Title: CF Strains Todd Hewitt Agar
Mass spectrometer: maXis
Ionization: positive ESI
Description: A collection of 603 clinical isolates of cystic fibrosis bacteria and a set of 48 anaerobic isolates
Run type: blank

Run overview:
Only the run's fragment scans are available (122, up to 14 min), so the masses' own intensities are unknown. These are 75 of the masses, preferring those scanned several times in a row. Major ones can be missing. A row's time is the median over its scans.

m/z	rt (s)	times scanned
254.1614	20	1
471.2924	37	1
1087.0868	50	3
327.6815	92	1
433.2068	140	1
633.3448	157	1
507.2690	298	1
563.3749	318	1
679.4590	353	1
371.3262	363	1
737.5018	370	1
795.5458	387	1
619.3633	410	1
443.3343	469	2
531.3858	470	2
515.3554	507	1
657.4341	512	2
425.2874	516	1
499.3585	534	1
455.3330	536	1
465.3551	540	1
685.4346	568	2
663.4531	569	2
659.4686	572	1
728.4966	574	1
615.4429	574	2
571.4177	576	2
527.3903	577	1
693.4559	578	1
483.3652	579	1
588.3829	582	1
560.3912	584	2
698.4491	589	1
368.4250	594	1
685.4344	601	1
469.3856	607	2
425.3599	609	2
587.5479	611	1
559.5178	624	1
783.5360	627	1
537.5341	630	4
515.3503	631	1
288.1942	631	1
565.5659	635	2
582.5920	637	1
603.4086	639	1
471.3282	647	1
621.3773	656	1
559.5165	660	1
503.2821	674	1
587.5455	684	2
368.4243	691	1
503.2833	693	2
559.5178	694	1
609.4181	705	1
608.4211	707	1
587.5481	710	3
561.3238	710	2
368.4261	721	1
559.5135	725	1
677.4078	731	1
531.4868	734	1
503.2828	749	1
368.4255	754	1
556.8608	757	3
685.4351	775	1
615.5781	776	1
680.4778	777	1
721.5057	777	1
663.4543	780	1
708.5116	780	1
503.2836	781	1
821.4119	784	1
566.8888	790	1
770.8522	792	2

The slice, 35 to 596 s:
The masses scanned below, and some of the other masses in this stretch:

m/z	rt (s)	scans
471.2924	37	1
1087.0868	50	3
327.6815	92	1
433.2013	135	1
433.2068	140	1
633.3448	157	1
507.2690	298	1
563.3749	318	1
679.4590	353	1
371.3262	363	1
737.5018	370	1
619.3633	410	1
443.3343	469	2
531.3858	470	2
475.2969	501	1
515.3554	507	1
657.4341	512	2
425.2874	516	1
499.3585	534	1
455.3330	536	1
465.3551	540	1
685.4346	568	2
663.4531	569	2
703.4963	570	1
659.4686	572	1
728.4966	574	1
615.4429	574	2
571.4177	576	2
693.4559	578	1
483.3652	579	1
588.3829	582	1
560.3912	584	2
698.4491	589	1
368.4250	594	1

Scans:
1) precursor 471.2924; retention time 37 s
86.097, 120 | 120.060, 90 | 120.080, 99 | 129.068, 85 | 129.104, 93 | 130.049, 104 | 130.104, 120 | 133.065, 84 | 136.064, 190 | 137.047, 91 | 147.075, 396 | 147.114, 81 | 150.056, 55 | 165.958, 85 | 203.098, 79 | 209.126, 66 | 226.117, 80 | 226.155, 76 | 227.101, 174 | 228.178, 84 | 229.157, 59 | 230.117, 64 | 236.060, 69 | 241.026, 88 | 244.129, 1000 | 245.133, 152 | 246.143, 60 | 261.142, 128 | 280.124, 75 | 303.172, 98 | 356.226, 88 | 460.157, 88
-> Ion C21H39N6O6+, likely [M+H]+ of C21H38N6O6; structure open. A better scan would help confirm this. Estimated probability 0.83.
Peak assignments: 356.226 = C16H30N5O4+; 280.124 = C8H18N5O6+; 244.129 = C10H18N3O4+; 236.060 = C5H10N5O6+; 230.117 = C14H16NO2+; 229.157 = C16H21O+; 226.117 = C10H16N3O3+; 150.056 = C8H8NO2+; 133.065 = C9H9O+; 130.049 = C5H8NO3+; 129.068 = C10H9+; 120.080 = C8H10N+; 86.097 = C5H12N+
Chance of each structure for C21H38N6O6 [M+H]+: CC(C)C(NC(=O)C(N)CCCCN)C(=O)N1CCCC1C(=O)NC(CCC(N)=O)C(=O)O (in silico) 0.14; other 0.86

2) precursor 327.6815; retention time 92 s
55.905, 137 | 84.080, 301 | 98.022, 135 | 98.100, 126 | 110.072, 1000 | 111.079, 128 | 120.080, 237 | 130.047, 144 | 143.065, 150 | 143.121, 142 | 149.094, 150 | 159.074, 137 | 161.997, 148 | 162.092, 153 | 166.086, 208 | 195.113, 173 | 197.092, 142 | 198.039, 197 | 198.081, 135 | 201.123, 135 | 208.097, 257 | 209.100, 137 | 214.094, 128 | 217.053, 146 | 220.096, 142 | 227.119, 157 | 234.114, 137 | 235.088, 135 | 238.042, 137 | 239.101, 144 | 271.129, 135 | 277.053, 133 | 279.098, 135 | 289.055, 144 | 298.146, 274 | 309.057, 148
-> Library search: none. Formula: undetermined. Low-mass fragments fit 120.080 C8H10N+, 84.080 C5H10N+. Commonly read as 120.080 (phenylalanine immonium), 84.080 (lysine or pipecolate immonium), though other structures fit.

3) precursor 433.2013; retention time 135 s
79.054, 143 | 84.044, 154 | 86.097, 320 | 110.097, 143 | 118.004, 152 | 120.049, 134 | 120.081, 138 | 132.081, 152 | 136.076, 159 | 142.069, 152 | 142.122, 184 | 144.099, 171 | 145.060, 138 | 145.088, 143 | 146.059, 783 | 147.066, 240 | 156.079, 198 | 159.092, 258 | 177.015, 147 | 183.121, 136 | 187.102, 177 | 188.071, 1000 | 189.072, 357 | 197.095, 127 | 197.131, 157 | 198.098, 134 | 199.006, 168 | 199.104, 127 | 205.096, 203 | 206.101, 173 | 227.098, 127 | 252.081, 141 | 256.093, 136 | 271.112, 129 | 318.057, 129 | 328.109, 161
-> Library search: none. Formula candidates: C19H33N2O7S+, score 0.08. Low-mass fragments fit 145.060 C5H9N2O3+, 136.076 C8H10NO+, 132.081 C9H10N+, 120.081 C8H10N+, 110.097 C7H12N+, 86.097 C5H12N+. Commonly read as 136.076 (tyrosine immonium), 86.097 (leucine or isoleucine immonium), though other structures fit.

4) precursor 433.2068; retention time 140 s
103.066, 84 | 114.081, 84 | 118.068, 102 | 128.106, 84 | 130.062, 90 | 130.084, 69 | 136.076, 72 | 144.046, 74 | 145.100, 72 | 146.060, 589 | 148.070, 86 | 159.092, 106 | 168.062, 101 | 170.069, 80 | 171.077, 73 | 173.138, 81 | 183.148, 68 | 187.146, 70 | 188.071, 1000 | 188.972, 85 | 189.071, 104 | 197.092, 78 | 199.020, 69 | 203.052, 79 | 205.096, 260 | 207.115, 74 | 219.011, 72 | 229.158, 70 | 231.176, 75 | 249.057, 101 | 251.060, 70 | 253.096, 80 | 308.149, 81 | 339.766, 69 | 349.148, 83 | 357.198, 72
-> Ion C21H29N4O6+, likely [M+H]+ of C21H28N4O6; structure open. A better scan would help confirm this. Estimated probability 0.74.
Peak assignments: 349.148 = C16H21N4O5+ (C5H8O lost); 308.149 = C16H22NO5+; 253.096 = C15H13N2O2+; 229.158 = C16H21O+; 207.115 = C16H15+; 205.096 = C11H13N2O2+; 197.092 = C9H13N2O3+; 188.071 = C11H10NO2+; 183.148 = C10H19N2O+; 173.138 = C7H17N4O+; 171.077 = C7H11N2O3+; 159.092 = C10H11N2+; 148.070 = C4H10N3O3+; 146.060 = C9H8NO+; 145.100 = C11H13+; 136.076 = C8H10NO+; 128.106 = C7H14NO+
Chance of each structure for C21H28N4O6 [M+H]+: CC(C)C(NC(=O)C(N)CCC(=O)NC(Cc1c[nH]c2ccccc12)C(=O)O)C(=O)O (in silico) 0.04; CC(C)C(NC(=O)C(N)CCC(=O)O)C(=O)NC(Cc1c[nH]c2ccccc12)C(=O)O 0.03; CC(C)(C)OC(=O)NC(CCC(=O)NC(Cc1c[nH]c2ccccc12)C(=O)O)C(N)=O 0.03; other 0.90

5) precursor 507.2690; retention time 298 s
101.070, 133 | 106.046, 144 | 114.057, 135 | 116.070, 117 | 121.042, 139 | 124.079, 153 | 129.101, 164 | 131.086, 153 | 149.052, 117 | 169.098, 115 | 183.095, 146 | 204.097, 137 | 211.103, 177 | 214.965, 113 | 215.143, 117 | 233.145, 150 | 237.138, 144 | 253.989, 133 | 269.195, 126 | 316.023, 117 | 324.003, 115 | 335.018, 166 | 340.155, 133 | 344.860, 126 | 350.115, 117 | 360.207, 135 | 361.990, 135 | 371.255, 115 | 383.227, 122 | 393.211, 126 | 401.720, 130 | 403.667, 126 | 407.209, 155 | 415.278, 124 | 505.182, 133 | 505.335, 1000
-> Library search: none. Formula: undetermined. Low-mass fragments fit 131.086 C10H11+, 116.070 C5H10NO2+, 101.070 C4H9N2O+.

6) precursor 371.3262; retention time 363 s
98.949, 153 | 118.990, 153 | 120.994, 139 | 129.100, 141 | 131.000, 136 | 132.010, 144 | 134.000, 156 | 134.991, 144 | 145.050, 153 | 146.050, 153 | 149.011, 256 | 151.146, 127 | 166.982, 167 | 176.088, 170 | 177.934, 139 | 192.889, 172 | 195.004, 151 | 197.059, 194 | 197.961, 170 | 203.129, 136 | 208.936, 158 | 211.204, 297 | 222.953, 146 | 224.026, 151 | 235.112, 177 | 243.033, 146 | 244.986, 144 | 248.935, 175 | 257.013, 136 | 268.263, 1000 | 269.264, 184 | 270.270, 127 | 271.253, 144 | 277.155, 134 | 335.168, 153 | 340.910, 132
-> Ion formula C21H43N2O3+; adduct and structure open. A better scan would help confirm this. Some main peaks are unassigned, so the spectrum may be mixed.

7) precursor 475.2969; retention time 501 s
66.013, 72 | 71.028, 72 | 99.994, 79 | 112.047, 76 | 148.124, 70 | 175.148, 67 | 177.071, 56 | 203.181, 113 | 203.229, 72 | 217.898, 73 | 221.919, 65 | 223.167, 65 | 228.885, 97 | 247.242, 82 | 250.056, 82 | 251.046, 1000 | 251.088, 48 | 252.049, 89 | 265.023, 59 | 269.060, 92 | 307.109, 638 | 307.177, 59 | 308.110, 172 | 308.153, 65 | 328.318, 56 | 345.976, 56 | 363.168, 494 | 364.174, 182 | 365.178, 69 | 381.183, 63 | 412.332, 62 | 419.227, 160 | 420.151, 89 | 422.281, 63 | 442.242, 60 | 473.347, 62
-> Tentative composition C28H44O4P+. Estimated probability 0.88.
Peak assignments: 363.168 = C20H28O4P+; 307.109 = C16H20O4P+; 247.242 = C18H31+; 175.148 = C13H19+
Chance of each structure for C28H43O4P [M+H]+: bis(4-tert-butylphenyl) 2-ethylhexyl phosphate, CCCCC(CC)COP(=O)(Oc1ccc(C(C)(C)C)cc1)Oc1ccc(C(C)(C)C)cc1 0.19; CC(C)(C)CC(C)(C)c1ccc(OP(=O)(O)Oc2ccc(C(C)(C)CC(C)(C)C)cc2)cc1 0.18; bis(2,4-ditert-butylphenyl) hydrogen phosphate, CC(C)(C)c1ccc(OP(=O)(O)Oc2ccc(C(C)(C)C)cc2C(C)(C)C)c(C(C)(C)C)c1 0.08; other 0.55

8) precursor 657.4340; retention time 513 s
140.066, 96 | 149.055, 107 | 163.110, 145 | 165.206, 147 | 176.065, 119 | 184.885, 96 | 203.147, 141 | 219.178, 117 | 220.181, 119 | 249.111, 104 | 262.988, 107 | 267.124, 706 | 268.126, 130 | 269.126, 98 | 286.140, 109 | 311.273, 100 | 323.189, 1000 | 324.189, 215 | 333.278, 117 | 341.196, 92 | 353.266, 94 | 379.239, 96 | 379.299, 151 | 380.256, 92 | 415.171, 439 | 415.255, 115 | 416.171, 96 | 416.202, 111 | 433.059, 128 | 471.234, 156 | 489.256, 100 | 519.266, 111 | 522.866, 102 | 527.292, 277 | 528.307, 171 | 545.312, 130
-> Tentative composition C39H61O8+. A better scan would help confirm this.

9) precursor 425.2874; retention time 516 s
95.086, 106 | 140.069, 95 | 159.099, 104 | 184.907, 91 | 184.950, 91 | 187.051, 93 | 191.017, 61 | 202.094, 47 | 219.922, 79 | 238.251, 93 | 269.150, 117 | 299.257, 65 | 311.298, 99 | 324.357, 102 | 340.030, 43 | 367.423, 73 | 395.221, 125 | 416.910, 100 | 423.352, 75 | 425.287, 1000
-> Tentative composition C22H42NaO6+.

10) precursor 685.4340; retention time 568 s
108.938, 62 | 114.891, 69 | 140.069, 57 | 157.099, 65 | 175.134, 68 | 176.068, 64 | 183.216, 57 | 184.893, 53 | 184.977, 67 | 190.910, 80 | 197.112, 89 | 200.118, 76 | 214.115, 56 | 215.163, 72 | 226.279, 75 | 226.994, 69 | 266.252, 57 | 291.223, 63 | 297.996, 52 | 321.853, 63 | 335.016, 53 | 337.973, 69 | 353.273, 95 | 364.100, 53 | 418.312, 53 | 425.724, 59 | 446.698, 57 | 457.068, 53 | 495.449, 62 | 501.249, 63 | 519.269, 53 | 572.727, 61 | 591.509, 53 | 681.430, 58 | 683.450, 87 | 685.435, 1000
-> Tentative composition C42H63NaO4P+. This ion alone may not settle the call.

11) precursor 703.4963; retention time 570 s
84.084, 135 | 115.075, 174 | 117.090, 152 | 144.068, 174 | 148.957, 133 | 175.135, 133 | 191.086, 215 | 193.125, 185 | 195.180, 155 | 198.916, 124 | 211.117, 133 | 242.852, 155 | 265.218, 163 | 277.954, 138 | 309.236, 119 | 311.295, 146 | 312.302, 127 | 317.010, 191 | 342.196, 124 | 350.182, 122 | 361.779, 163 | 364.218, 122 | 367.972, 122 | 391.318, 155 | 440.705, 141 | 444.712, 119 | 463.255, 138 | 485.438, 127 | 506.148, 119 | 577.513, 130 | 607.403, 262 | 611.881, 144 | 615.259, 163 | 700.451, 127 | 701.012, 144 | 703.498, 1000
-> Tentative composition C36H72NaO11+. This ion alone may not settle the call.

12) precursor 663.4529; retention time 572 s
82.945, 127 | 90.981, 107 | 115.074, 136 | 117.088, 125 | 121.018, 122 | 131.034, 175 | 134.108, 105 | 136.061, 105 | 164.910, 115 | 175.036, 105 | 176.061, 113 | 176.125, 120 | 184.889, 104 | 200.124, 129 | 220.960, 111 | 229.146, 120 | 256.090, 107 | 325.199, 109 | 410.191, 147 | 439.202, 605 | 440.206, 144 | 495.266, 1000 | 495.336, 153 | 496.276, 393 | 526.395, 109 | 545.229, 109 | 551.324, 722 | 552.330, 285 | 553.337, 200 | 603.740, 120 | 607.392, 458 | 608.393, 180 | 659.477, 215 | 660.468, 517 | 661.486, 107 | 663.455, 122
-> Tentatively Tris(2,4-di-tert-butylphenyl)phosphate, CC(C)(C)c1ccc(OP(=O)(Oc2ccc(C(C)(C)C)cc2C(C)(C)C)Oc2ccc(C(C)(C)C)cc2C(C)(C)C)c(C(C)(C)C)c1 or a related isomer (C42H63O4P, [M+H]+).

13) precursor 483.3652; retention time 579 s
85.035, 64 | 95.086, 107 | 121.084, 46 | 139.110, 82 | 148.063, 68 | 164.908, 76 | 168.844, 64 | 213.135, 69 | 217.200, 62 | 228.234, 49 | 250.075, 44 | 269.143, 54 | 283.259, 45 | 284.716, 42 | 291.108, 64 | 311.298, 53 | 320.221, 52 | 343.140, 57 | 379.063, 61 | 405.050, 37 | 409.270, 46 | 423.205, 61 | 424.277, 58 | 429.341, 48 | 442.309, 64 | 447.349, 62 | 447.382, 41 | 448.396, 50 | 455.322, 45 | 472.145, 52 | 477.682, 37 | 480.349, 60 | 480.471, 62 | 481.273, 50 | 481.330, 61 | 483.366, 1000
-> Tentative composition C26H52NaO6+. This ion alone may not settle the call.

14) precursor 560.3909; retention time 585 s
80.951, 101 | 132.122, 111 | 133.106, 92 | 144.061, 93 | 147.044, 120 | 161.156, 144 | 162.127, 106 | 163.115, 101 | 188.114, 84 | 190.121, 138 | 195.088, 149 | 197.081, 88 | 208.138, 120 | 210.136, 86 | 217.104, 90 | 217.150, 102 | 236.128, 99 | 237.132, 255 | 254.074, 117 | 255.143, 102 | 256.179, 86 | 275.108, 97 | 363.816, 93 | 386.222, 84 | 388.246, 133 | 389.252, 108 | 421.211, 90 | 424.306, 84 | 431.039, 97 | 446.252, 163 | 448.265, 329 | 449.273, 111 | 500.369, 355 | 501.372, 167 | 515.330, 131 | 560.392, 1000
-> Ion C31H55NNaO6+, likely [M+Na]+ of C31H55NO6; structure open. A better scan would help confirm this. Estimated probability 0.78.
Peak assignments: 560.392 = C31H55NNaO6+ (precursor); 515.330 = C29H48NaO6+ (C2H7N lost); 500.369 = C29H51NNaO4+ (C2H4O2 lost); 448.265 = C23H39NNaO6+; 446.252 = C23H37NNaO6+; 388.246 = C21H35NNaO4+; 237.132 = C10H21O6+; 236.128 = C13H18NO3+; 217.104 = C8H18NaO5+; 197.081 = C10H13O4+; 190.121 = C12H16NO+; 162.127 = C11H16N+; 147.044 = C9H7O2+

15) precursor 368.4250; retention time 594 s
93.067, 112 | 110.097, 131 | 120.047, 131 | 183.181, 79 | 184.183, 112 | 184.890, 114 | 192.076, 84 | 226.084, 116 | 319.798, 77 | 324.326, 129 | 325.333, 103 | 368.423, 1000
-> Tentative composition C25H54N+.

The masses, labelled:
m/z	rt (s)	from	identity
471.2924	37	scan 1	probably C21H38N6O6 [M+H]+
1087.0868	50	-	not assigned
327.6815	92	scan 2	not assigned
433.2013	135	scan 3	not assigned
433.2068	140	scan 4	probably C21H28N4O6 [M+H]+
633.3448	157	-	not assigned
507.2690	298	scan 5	not assigned
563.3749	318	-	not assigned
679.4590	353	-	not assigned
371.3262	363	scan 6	probably C21H43N2O3+ (the spectrum may be mixed)
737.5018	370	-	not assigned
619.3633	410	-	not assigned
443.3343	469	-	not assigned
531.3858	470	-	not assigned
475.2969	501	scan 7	tentatively C28H44O4P+
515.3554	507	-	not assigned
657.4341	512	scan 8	tentatively C39H61O8+
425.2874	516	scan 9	tentatively C22H42NaO6+
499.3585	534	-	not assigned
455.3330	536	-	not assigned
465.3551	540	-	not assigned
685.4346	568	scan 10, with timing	probably [M+Na]+ of the molecule that gives 663.4531 (tentatively Tris(2,4-di-tert-butylphenyl)phosphate or an isomer), usually a lab contaminant
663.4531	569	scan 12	tentatively Tris(2,4-di-tert-butylphenyl)phosphate or an isomer, C42H63O4P [M+H]+, usually a lab contaminant
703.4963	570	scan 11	tentatively C36H72NaO11+, in a PEG-type series, so probably a contaminant
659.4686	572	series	probably an ethoxylated polymer, in a series with steps of C2H4O
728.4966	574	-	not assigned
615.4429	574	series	probably an ethoxylated polymer, in a series with steps of C2H4O
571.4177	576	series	probably an ethoxylated polymer, in a series with steps of C2H4O
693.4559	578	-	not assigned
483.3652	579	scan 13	tentatively C26H52NaO6+, in a PEG-type series, so probably a contaminant
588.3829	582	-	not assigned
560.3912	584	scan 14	probably C31H55NO6 [M+Na]+
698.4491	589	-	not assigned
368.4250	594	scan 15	tentatively C25H54N+

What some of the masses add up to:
- At 569 s, 2 masses probably come from one molecule, tentatively Tris(2,4-di-tert-butylphenyl)phosphate or an isomer (C42H63O4P), usually a lab contaminant: 663.4531 [M+H]+ and 685.4346 [M+Na]+.